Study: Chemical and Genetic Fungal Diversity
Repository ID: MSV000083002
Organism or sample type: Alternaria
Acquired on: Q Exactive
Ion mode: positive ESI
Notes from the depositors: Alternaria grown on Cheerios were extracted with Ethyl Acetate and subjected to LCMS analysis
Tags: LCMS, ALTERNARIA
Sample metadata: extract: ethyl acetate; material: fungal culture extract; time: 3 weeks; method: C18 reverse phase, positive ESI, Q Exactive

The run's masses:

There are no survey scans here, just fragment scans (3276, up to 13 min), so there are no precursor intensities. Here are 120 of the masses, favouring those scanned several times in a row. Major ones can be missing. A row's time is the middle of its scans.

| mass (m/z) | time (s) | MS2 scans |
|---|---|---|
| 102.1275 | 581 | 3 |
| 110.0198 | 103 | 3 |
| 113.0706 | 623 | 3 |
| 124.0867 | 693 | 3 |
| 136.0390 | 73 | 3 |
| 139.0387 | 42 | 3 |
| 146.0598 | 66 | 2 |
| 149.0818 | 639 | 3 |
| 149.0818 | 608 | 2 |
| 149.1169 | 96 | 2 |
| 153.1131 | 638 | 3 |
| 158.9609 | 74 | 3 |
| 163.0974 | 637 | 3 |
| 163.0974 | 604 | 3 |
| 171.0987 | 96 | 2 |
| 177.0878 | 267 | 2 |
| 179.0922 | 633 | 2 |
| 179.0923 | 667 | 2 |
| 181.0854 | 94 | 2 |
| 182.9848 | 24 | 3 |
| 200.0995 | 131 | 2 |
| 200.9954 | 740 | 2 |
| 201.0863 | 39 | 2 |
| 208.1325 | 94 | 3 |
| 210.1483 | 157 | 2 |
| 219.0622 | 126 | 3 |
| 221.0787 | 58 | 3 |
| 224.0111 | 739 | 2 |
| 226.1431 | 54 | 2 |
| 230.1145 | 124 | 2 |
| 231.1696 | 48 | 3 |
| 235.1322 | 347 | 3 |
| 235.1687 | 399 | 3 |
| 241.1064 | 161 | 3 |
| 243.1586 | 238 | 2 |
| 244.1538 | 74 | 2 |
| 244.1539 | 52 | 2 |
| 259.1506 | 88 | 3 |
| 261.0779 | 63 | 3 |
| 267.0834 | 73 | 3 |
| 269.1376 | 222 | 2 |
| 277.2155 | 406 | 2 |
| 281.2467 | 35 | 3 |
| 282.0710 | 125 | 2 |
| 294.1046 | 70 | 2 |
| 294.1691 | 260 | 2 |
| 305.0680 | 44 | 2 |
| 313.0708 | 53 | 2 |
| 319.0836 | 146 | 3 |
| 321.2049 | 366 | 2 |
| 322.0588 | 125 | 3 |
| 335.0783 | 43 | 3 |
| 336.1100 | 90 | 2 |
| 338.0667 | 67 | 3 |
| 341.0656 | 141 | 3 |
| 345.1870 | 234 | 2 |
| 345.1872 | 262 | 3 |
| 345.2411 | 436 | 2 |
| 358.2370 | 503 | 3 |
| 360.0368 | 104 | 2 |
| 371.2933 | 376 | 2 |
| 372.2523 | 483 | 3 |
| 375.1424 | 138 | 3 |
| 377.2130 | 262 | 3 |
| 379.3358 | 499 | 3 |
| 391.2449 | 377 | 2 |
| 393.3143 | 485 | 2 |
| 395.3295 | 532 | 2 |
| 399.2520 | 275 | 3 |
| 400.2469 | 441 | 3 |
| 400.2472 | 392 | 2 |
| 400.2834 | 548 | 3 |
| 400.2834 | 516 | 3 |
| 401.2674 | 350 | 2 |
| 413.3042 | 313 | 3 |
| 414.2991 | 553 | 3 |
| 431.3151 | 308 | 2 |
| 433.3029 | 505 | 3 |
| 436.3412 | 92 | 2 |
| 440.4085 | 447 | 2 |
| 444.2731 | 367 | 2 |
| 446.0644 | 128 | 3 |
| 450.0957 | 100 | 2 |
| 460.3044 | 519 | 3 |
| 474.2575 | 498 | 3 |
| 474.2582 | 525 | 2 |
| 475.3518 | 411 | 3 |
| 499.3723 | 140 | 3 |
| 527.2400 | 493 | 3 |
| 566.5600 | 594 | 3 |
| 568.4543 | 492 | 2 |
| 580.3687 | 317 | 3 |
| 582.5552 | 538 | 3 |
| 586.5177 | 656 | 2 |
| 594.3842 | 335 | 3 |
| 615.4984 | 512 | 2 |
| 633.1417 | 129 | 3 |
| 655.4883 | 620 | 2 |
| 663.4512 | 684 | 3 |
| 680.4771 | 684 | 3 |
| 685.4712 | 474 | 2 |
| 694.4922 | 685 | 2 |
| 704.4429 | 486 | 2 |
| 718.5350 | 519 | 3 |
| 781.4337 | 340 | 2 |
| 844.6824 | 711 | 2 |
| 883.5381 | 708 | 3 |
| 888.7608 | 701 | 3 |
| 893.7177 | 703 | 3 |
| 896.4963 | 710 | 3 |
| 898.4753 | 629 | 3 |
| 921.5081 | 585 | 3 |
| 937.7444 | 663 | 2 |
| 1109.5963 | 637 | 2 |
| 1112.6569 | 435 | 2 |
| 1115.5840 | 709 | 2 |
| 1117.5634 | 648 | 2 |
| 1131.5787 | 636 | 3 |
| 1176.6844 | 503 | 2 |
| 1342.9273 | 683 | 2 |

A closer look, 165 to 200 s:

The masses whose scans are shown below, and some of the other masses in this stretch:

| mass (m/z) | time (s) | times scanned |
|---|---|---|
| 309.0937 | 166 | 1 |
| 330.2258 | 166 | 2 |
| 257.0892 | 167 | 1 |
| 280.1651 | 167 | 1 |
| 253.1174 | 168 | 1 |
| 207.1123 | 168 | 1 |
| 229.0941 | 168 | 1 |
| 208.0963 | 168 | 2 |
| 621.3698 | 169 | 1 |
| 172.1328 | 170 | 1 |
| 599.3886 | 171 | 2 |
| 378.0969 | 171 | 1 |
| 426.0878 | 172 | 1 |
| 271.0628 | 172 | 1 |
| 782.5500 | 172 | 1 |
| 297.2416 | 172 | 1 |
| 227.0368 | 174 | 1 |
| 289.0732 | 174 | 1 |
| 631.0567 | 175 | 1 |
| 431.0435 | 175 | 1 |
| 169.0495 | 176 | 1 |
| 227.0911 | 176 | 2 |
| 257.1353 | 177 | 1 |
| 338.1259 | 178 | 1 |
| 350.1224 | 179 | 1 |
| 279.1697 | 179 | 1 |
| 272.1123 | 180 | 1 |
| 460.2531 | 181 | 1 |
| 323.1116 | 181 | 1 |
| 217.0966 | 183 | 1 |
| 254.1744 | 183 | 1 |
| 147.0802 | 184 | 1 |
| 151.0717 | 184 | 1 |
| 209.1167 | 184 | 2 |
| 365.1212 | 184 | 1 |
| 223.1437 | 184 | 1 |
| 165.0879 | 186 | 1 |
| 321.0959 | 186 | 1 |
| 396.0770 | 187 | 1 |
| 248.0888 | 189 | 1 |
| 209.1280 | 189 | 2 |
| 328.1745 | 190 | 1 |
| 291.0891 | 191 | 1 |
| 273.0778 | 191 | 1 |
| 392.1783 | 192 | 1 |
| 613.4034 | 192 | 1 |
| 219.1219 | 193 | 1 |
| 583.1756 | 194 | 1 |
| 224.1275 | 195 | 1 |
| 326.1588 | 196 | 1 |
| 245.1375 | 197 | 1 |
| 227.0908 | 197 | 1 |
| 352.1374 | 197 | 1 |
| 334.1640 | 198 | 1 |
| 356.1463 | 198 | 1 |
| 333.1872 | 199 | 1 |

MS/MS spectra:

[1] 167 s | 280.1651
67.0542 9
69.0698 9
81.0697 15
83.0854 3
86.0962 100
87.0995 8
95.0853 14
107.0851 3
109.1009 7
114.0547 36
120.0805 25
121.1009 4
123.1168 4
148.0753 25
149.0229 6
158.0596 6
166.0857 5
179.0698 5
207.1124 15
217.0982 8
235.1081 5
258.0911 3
Composition C14H22N3O3+; not identified further. (p = 0.99).
Peak assignments: 67.0542 = C5H7+ | 69.0698 = C5H9+ | 81.0697 = C6H9+ (loss of C8H13N3O3) | 86.0962 = C5H12N+ (loss of C9H10N2O3) | 95.0853 = C7H11+ (loss of C7H11N3O3) | 109.1009 = C8H13+ (loss of C6H9N3O3) | 114.0547 = C5H8NO2+ (loss of C9H14N2O) | 120.0805 = C8H10N+ (loss of C6H12N2O3) | 148.0753 = C9H10NO+ (loss of C5H12N2O2) | 149.0229 = C8H5O3+ (loss of C6H17N3) | 166.0857 = C9H12NO2+ (loss of C5H10N2O) | 179.0698 = C10H11O3+ (loss of C4H11N3) | 207.1124 = C11H15N2O2+ (loss of C3H7NO) | 235.1081 = C12H15N2O3+ (loss of C2H7N)

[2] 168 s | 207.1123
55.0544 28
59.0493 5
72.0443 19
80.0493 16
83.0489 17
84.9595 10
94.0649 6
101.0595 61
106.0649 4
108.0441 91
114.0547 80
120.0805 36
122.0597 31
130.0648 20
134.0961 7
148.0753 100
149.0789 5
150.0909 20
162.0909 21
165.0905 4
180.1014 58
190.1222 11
Best ion formula, uncertain: C11H15N2O2+. Possibly formed in the source. (p = 0.76).
Peak assignments: 55.0544 = C4H7+ (loss of C7H8N2O2) | 59.0493 = C3H7O+ (loss of C8H8N2O) | 72.0443 = C3H6NO+ (loss of C8H9NO) | 80.0493 = C5H6N+ (loss of C6H9NO2) | 83.0489 = C5H7O+ (loss of C6H8N2O) | 94.0649 = C6H8N+ (loss of C5H7NO2) | 101.0595 = C5H9O2+ (loss of C6H6N2) | 108.0441 = C6H6NO+ (loss of C5H9NO) | 114.0547 = C5H8NO2+ (loss of C6H7N) | 120.0805 = C8H10N+ (loss of C3H5NO2) | 122.0597 = C7H8NO+ (loss of C4H7NO) | 130.0648 = C9H8N+ (loss of C2H7NO2) | 134.0961 = C9H12N+ (loss of C2H3NO2) | 148.0753 = C9H10NO+ (loss of C2H5NO) | 150.0909 = C9H12NO+ (loss of C2H3NO) | 162.0909 = C10H12NO+ (loss of CH3NO) | 180.1014 = C10H14NO2+ (loss of HCN)

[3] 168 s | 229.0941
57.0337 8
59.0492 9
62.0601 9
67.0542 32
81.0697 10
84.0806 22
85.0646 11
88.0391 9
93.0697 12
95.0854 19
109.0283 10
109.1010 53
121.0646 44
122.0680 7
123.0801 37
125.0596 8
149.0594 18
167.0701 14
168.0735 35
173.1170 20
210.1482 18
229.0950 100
Best ion formula, uncertain: C11H14N2NaO2+. Another ion of the same compound would help confirm this. (p = 0.75).
Peak assignments: 57.0337 = C3H5O+ (loss of C8H9N2NaO) | 59.0492 = C3H7O+ (loss of C8H7N2NaO) | 62.0601 = C2H8NO+ (loss of C9H6NNaO) | 67.0542 = C5H7+ (loss of C6H7N2NaO2) | 81.0697 = C6H9+ (loss of C5H5N2NaO2) | 84.0806 = C5H10N+ (loss of C6H4NNaO2) | 85.0646 = C5H9O+ (loss of C6H5N2NaO) | 88.0391 = C3H6NO2+ (loss of C8H8NNa) | 93.0697 = C7H9+ (loss of C4H5N2NaO2) | 95.0854 = C7H11+ (loss of C4H3N2NaO2) | 109.0283 = C6H5O2+ (loss of C5H9N2Na) | 109.1010 = C8H13+ (loss of C3HN2NaO2) | 121.0646 = C8H9O+ (loss of C3H5N2NaO) | 123.0801 = C8H11O+ (loss of C3H3N2NaO) | 125.0596 = C7H9O2+ (loss of C4H5N2Na) | 149.0594 = C9H9O2+ (loss of C2H5N2Na) | 167.0701 = C10H10NNa+• | 229.0950 = precursor

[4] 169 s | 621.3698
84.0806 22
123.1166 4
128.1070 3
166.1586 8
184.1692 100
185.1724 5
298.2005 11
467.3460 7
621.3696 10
Low-mass fragments fit 166.1586 C11H20N+, 84.0806 C5H10N+. Possible markers: 84.0806 (lysine or pipecolate immonium).

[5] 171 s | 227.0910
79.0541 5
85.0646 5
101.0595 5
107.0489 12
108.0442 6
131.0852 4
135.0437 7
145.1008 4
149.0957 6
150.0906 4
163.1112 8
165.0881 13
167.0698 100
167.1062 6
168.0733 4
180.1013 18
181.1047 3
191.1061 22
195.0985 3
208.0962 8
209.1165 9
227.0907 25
Likely formula C11H14O5 ([M+H]+, ion C11H15O5+). (p = 0.74).
Peak assignments: 79.0541 = C6H7+ (loss of C5H8O5) | 85.0646 = C5H9O+ (loss of C6H6O4) | 101.0595 = C5H9O2+ (loss of C6H6O3) | 107.0489 = C7H7O+ (loss of C4H8O4) | 131.0852 = C10H11+ (loss of CH4O5) | 135.0437 = C8H7O2+ (loss of C3H8O3) | 149.0957 = C10H13O+ (loss of CH2O4) | 167.0698 = C9H11O3+ (loss of C2H4O2) | 227.0907 = precursor

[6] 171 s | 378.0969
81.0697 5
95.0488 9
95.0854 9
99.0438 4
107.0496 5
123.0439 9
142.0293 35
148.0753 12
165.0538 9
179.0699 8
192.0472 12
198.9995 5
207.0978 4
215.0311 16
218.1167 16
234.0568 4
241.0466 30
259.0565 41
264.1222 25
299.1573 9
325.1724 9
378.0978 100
Low-mass fragments fit 123.0439 C7H7O2+, 99.0438 C5H7O2+, 95.0854 C7H11+, 95.0488 C6H7O+, 81.0697 C6H9+. Formula candidates: C16H21NNaO6S+ 0.11.

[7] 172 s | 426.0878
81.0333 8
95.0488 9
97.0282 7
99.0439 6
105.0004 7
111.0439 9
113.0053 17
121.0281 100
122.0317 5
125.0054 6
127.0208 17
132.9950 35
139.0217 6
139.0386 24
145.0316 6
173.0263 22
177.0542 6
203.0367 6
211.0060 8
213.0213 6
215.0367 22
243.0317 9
Likely formula C15H20O9S2 ([M+NH4]+, ion C15H24NO9S2+). (p = 0.80).
Peak assignments: 81.0333 = C5H5O+ | 95.0488 = C6H7O+ | 97.0282 = C5H5O2+ | 99.0439 = C5H7O2+ | 105.0004 = C3H5O2S+ | 111.0439 = C6H7O2+ | 113.0053 = C5H5OS+ | 121.0281 = C7H5O2+ | 125.0054 = C6H5OS+ | 127.0208 = C6H7OS+ | 132.9950 = C4H5O3S+ | 139.0217 = C7H7OS+ | 139.0386 = C7H7O3+ | 145.0316 = C6H9O2S+ | 173.0263 = C7H9O3S+ | 177.0542 = C10H9O3+ | 203.0367 = C8H11O4S+ | 211.0060 = C9H7O4S+ | 213.0213 = C9H9O4S+ | 215.0367 = C9H11O4S+ | 243.0317 = C10H11O5S+ (loss of C5H13NO4S)

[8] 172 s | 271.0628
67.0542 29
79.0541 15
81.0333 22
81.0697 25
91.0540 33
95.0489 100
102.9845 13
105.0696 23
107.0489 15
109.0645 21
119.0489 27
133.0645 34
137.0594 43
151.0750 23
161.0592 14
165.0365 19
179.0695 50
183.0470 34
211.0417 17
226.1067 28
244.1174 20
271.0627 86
Composition C12H15O5S+; not identified further. (p = 0.96).
Peak assignments: 67.0542 = C5H7+ | 79.0541 = C6H7+ (loss of C6H8O5S) | 81.0333 = C5H5O+ (loss of C7H10O4S) | 81.0697 = C6H9+ (loss of C6H6O5S) | 91.0540 = C7H7+ (loss of C5H8O5S) | 95.0489 = C6H7O+ (loss of C6H8O4S) | 102.9845 = C3H3O2S+ (loss of C9H12O3) | 105.0696 = C8H9+ (loss of C4H6O5S) | 107.0489 = C7H7O+ (loss of C5H8O4S) | 109.0645 = C7H9O+ (loss of C5H6O4S) | 119.0489 = C8H7O+ (loss of C4H8O4S) | 133.0645 = C9H9O+ (loss of C3H6O4S) | 137.0594 = C8H9O2+ (loss of C4H6O3S) | 151.0750 = C9H11O2+ (loss of C3H4O3S) | 161.0592 = C10H9O2+ (loss of C2H6O3S) | 165.0365 = C9H9OS+ (loss of C3H6O4) | 179.0695 = C10H11O3+ (loss of C2H4O2S) | 183.0470 = C9H11O2S+ (loss of C3H4O3) | 211.0417 = C10H11O3S+ (loss of C2H4O2) | 271.0627 = precursor

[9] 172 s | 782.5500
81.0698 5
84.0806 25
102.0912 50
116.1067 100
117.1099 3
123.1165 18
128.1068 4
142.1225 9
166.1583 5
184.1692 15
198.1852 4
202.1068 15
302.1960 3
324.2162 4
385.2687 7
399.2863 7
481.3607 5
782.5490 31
Low-mass fragments fit 166.1583 C11H20N+, 142.1225 C8H16NO+, 123.1165 C9H15+, 116.1067 C6H14NO+, 102.0912 C5H12NO+, 84.0806 C5H10N+, 81.0698 C6H9+. Possible markers: 84.0806 (lysine or pipecolate immonium).

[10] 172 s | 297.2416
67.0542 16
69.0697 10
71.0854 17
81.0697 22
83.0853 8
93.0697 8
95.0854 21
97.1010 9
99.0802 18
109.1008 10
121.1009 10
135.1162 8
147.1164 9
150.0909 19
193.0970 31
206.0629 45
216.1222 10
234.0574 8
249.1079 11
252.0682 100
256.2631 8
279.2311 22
Composition C18H33O3+; not identified further. Some main peaks are unassigned, so the spectrum may be mixed.

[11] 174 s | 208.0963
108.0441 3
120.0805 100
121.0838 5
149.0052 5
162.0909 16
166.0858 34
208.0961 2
[M+H]+, C11H13NO3, CC(=O)NC(Cc1ccccc1)C(=O)O, N-acetylphenylalanine [level 2].
Peak assignments: 120.0805 = C8H10N+ phenylalanine immonium | 162.0909 = C10H12NO+ (loss of CH2O2) | 166.0858 = C9H12NO2+ (loss of C2H2O) | 208.0961 = precursor

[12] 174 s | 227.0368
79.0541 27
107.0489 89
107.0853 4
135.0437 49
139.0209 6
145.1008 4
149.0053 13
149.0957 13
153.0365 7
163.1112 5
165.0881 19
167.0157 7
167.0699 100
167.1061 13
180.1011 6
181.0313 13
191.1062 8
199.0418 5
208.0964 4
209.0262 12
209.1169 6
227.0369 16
Best ion formula, uncertain: C10H11O4S+. (p = 0.56).
Chance of each structure for C10H10O4S [M+H]+: 2-(1-hydroxy-2-oxo-2-phenylethyl)sulfanylacetic acid, O=C(O)CSC(O)C(=O)c1ccccc1 0.11 | not listed 0.89
Peak assignments: 79.0541 = C6H7+ (loss of C4H4O4S) | 107.0489 = C7H7O+ (loss of C3H4O3S) | 135.0437 = C8H7O2+ (loss of C2H4O2S) | 139.0209 = C7H7OS+ (loss of C3H4O3) | 149.0053 = C8H5OS+ (loss of C2H6O3) | 153.0365 = C8H9OS+ (loss of C2H2O3) | 167.0157 = C8H7O2S+ (loss of C2H4O2) | 167.0699 = C9H11O3+ (loss of COS) | 181.0313 = C9H9O2S+ (loss of CH2O2) | 199.0418 = C9H11O3S+ (loss of CO) | 209.0262 = C10H9O3S+ (loss of H2O) | 227.0369 = precursor

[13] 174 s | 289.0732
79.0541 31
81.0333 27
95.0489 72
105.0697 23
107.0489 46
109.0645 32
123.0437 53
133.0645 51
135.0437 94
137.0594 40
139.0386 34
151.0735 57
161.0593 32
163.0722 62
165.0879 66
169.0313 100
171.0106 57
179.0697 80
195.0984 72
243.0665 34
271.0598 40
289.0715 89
Low-mass fragments fit 139.0386 C7H7O3+, 123.0437 C7H7O2+, 109.0645 C7H9O+, 107.0489 C7H7O+, 105.0697 C8H9+, 95.0489 C6H7O+, 81.0333 C5H5O+, 79.0541 C6H7+. Formula candidates: C12H17O6S+ 0.22.

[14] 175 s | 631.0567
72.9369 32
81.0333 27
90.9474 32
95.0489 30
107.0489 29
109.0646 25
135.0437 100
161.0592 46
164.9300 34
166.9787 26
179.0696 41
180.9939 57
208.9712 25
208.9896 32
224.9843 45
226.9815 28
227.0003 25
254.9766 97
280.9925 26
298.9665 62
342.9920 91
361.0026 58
Low-mass fragments fit 109.0646 C7H9O+, 107.0489 C7H7O+, 95.0489 C6H7O+, 81.0333 C5H5O+. Formula candidates: C24H23O18S+ 0.14.

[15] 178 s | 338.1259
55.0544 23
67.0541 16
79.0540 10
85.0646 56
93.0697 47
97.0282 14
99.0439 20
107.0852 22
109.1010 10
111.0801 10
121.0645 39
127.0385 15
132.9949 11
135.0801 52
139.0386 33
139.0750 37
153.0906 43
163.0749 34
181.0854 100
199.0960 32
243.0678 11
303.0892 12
Likely formula C13H20O7S ([M+NH4]+, ion C13H24NO7S+). (p = 0.98).
Peak assignments: 55.0544 = C4H7+ | 67.0541 = C5H7+ | 79.0540 = C6H7+ | 85.0646 = C5H9O+ | 93.0697 = C7H9+ | 97.0282 = C5H5O2+ | 99.0439 = C5H7O2+ | 107.0852 = C8H11+ | 109.1010 = C8H13+ | 111.0801 = C7H11O+ | 121.0645 = C8H9O+ | 127.0385 = C6H7O3+ | 132.9949 = C4H5O3S+ | 135.0801 = C9H11O+ | 139.0386 = C7H7O3+ | 139.0750 = C8H11O2+ (loss of C5H13NO5S) | 153.0906 = C9H13O2+ (loss of C4H11NO5S) | 163.0749 = C10H11O2+ | 181.0854 = C10H13O3+ | 199.0960 = C10H15O4+ (loss of C3H9NO3S) | 243.0678 = C11H15O4S+ | 303.0892 = C13H19O6S+ (loss of H2O + NH3)

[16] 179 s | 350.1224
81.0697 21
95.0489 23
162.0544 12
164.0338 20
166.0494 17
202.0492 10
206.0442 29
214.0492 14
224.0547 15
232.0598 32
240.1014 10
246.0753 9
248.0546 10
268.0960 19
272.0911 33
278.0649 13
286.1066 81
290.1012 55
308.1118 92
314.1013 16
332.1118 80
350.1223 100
Likely formula C17H19NO7 ([M+H]+, ion C17H20NO7+). (p = 0.95).
Peak assignments: 81.0697 = C6H9+ | 95.0489 = C6H7O+ | 162.0544 = C9H8NO2+ (loss of C8H12O5) | 164.0338 = C8H6NO3+ (loss of C9H14O4) | 166.0494 = C8H8NO3+ (loss of C9H12O4) | 202.0492 = C11H8NO3+ (loss of C6H12O4) | 206.0442 = C10H8NO4+ (loss of C7H12O3) | 214.0492 = C12H8NO3+ (loss of C5H12O4) | 224.0547 = C10H10NO5+ (loss of C7H10O2) | 232.0598 = C12H10NO4+ (loss of C5H10O3) | 240.1014 = C15H14NO2+ (loss of C2H6O5) | 246.0753 = C13H12NO4+ (loss of C4H8O3) | 248.0546 = C12H10NO5+ (loss of C5H10O2) | 268.0960 = C16H14NO3+ | 272.0911 = C15H14NO4+ (loss of C2H6O3) | 278.0649 = C13H12NO6+ (loss of C4H8O) | 286.1066 = C16H16NO4+ (loss of CH2O2 + H2O) | 290.1012 = C15H16NO5+ (loss of C2H4O2) | 308.1118 = C15H18NO6+ (loss of C2H2O) | 314.1013 = C17H16NO5+ (loss of 2 H2O) | 332.1118 = C17H18NO6+ (loss of H2O) | 350.1223 = precursor

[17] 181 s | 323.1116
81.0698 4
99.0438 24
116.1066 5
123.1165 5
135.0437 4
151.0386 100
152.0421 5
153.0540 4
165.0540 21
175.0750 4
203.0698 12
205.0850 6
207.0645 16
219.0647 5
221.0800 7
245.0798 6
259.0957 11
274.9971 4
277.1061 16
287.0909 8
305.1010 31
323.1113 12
Composition C16H19O7+; not identified further. (p = 1.00).
Peak assignments: 81.0698 = C6H9+ | 99.0438 = C5H7O2+ | 123.1165 = C9H15+ (loss of C7H4O7) | 135.0437 = C8H7O2+ (loss of C8H12O5) | 151.0386 = C8H7O3+ (loss of C8H12O4) | 165.0540 = C9H9O3+ (loss of C7H10O4) | 175.0750 = C11H11O2+ (loss of C5H8O5) | 203.0698 = C12H11O3+ (loss of C4H8O4) | 205.0850 = C12H13O3+ (loss of C4H6O4) | 207.0645 = C11H11O4+ (loss of C5H8O3) | 219.0647 = C12H11O4+ (loss of C4H8O3) | 221.0800 = C12H13O4+ (loss of C4H6O3) | 245.0798 = C14H13O4+ (loss of C2H6O3) | 259.0957 = C15H15O4+ (loss of CH2O2 + H2O) | 277.1061 = C15H17O5+ (loss of CH2O2) | 287.0909 = C16H15O5+ (loss of 2 H2O) | 305.1010 = C16H17O6+ (loss of H2O) | 323.1113 = precursor

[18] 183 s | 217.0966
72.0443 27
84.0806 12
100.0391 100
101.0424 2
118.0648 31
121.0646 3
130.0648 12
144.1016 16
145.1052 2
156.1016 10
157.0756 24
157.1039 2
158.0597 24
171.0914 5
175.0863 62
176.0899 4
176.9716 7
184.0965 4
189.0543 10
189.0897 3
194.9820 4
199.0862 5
Composition C12H13N2O2+; not identified further. (p = 1.00).
Peak assignments: 72.0443 = C3H6NO+ (loss of C9H7NO) | 100.0391 = C4H6NO2+ (loss of C8H7N) | 118.0648 = C8H8N+ (loss of C4H5NO2) | 130.0648 = C9H8N+ (loss of C3H5NO2) | 157.0756 = C10H9N2+ (loss of C2H4O2) | 158.0597 = C10H8NO+ (loss of C2H5NO) | 171.0914 = C11H11N2+ (loss of CH2O2) | 175.0863 = C10H11N2O+ (loss of C2H2O) | 199.0862 = C12H11N2O+ (loss of H2O)

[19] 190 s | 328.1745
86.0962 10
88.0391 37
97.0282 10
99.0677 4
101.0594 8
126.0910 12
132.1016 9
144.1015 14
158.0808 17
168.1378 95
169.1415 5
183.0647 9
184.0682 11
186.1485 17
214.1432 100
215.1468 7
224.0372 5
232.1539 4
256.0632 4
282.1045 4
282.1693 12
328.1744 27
Likely formula C16H25NO6 ([M+H]+, ion C16H26NO6+). (p = 0.96).
Peak assignments: 86.0962 = C5H12N+ | 88.0391 = C3H6NO2+ | 97.0282 = C5H5O2+ | 101.0594 = C5H9O2+ | 126.0910 = C7H12NO+ | 132.1016 = C6H14NO2+ (loss of C10H12O4) | 144.1015 = C7H14NO2+ (loss of C9H12O4) | 158.0808 = C7H12NO3+ (loss of C9H14O3) | 168.1378 = C10H18NO+ (loss of C6H8O5) | 183.0647 = C9H11O4+ (loss of C7H15NO2) | 186.1485 = C10H20NO2+ (loss of C6H6O4) | 214.1432 = C11H20NO3+ (loss of C5H6O3) | 232.1539 = C11H22NO4+ (loss of C5H4O2) | 282.1693 = C15H24NO4+ (loss of CH2O2) | 328.1744 = precursor

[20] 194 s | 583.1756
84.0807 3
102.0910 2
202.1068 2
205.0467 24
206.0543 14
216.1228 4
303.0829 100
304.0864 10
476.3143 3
Composition C28H32NaO12+; not identified further. (p = 0.99).
Peak assignments: 205.0467 = C9H10NaO4+ | 206.0543 = C9H11NaO4+• | 303.0829 = C14H16NaO6+

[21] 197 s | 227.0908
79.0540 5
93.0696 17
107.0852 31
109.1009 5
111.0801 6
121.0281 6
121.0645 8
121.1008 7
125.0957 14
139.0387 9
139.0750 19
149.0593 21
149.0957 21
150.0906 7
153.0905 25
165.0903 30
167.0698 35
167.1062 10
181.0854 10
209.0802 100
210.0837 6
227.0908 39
Likely formula C11H14O5 ([M+H]+, ion C11H15O5+). (p = 0.98).
Peak assignments: 79.0540 = C6H7+ (loss of C5H8O5) | 93.0696 = C7H9+ (loss of C4H6O5) | 107.0852 = C8H11+ (loss of C3H4O5) | 109.1009 = C8H13+ (loss of C3H2O5) | 111.0801 = C7H11O+ (loss of C4H4O4) | 121.0281 = C7H5O2+ (loss of C4H10O3) | 121.0645 = C8H9O+ (loss of C3H6O4) | 121.1008 = C9H13+ (loss of C2H2O5) | 125.0957 = C8H13O+ (loss of C3H2O4) | 139.0387 = C7H7O3+ (loss of C4H8O2) | 139.0750 = C8H11O2+ (loss of C3H4O3) | 149.0593 = C9H9O2+ (loss of C2H6O3) | 149.0957 = C10H13O+ (loss of CH2O4) | 153.0905 = C9H13O2+ (loss of C2H2O3) | 165.0903 = C10H13O2+ (loss of CH2O3) | 167.0698 = C9H11O3+ (loss of C2H4O2) | 181.0854 = C10H13O3+ (loss of CH2O2) | 209.0802 = C11H13O4+ (loss of H2O) | 227.0908 = precursor

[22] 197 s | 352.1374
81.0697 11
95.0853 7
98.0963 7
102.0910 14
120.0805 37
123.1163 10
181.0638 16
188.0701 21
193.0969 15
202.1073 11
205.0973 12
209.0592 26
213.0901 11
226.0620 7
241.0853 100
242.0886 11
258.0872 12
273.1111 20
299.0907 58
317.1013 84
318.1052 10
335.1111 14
Composition C17H22NO7+; not identified further. (p = 0.97).
Peak assignments: 81.0697 = C6H9+ | 95.0853 = C7H11+ | 123.1163 = C9H15+ | 181.0638 = C13H9O+ | 188.0701 = C11H10NO2+ (loss of C6H12O5) | 202.1073 = C9H16NO4+ (loss of C8H6O3) | 209.0592 = C14H9O2+ | 213.0901 = C14H13O2+ (loss of C3H9NO5) | 241.0853 = C15H13O3+ | 258.0872 = C15H14O4+• | 273.1111 = C16H17O4+ (loss of CH5NO3) | 299.0907 = C17H15O5+ (loss of 2 H2O + NH3) | 317.1013 = C17H17O6+ (loss of H2O + NH3) | 335.1111 = C17H19O7+ (loss of NH3)

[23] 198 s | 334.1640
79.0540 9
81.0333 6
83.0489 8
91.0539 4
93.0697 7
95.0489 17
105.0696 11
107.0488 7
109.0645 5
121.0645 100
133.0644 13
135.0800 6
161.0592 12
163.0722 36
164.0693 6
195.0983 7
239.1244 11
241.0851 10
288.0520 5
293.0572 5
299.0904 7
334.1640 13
Composition C18H24NO5+; not identified further. (p = 1.00).
Peak assignments: 79.0540 = C6H7+ | 81.0333 = C5H5O+ | 83.0489 = C5H7O+ | 91.0539 = C7H7+ | 93.0697 = C7H9+ | 95.0489 = C6H7O+ | 105.0696 = C8H9+ | 107.0488 = C7H7O+ | 109.0645 = C7H9O+ | 121.0645 = C8H9O+ | 133.0644 = C9H9O+ | 135.0800 = C9H11O+ (loss of C9H13NO4) | 161.0592 = C10H9O2+ (loss of C8H15NO3) | 164.0693 = C9H10NO2+ (loss of C9H14O3) | 241.0851 = C15H13O3+ | 334.1640 = precursor

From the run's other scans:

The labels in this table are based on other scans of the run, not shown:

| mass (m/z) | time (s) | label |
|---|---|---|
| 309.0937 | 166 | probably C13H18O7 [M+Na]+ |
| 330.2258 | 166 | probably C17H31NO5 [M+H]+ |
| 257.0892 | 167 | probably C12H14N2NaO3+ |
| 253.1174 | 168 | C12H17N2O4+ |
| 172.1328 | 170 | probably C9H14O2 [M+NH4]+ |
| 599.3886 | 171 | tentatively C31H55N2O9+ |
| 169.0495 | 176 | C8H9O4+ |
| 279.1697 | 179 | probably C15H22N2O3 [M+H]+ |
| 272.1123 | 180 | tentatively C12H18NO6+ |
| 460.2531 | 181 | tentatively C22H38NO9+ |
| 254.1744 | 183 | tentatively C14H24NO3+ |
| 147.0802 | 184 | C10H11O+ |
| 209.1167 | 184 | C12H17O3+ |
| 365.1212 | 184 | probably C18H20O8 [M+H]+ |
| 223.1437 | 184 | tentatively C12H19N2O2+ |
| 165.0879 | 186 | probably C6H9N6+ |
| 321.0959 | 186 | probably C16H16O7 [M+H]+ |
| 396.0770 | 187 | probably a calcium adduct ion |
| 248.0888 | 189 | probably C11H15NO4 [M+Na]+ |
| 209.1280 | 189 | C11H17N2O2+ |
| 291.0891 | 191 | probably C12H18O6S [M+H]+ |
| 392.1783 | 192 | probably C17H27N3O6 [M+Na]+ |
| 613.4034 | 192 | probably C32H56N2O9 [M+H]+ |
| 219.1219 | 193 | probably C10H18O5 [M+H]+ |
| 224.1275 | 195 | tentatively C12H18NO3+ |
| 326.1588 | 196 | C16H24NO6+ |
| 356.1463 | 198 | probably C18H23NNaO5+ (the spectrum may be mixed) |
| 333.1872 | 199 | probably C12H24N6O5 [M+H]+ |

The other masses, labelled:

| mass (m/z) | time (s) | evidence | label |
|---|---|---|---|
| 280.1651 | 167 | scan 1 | C14H22N3O3+ |
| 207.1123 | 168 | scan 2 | tentatively C11H15N2O2+ |
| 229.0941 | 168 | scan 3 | tentatively C11H14N2NaO2+ |
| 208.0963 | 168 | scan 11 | putatively N-acetylphenylalanine, C11H13NO3 [M+H]+ |
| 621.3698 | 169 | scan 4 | unlabelled |
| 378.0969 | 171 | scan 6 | unlabelled |
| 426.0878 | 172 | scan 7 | probably C15H20O9S2 [M+NH4]+ |
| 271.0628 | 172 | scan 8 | C12H15O5S+ |
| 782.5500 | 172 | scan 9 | unlabelled |
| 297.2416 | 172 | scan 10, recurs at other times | probably C18H33O3+ (the spectrum may be mixed) (perhaps background, or a peak's tail) |
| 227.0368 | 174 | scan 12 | tentatively C10H11O4S+ |
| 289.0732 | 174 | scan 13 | unlabelled |
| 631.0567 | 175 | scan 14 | unlabelled |
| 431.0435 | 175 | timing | probably [M+Na]+ of the molecule that gives 426.0878 (C15H20O9S2) |
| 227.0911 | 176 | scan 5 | probably C11H14O5 [M+H]+ |
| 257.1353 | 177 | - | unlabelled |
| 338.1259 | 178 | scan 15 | probably C13H20O7S [M+NH4]+ |
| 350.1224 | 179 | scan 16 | probably C17H19NO7 [M+H]+ |
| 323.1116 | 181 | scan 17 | C16H19O7+ |
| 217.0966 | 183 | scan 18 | C12H13N2O2+ |
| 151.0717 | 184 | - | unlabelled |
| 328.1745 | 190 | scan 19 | probably C16H25NO6 [M+H]+ |
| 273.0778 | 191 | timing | probably [M+H-H2O]+ of the molecule that gives 291.0891 (C12H18O6S) |
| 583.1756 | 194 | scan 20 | C28H32NaO12+ |
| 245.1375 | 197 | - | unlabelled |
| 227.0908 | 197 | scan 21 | probably C11H14O5 [M+H]+ |
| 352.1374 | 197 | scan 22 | C17H22NO7+ |
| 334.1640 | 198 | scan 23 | C18H24NO5+ |

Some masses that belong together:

- At 172 s, 2 masses probably come from one molecule, C15H20O9S2: 426.0878 [M+NH4]+ and 431.0435 [M+Na]+.
- At 191 s, 2 masses probably come from one molecule, C12H18O6S: 291.0891 [M+H]+ and 273.0778 [M+H-H2O]+.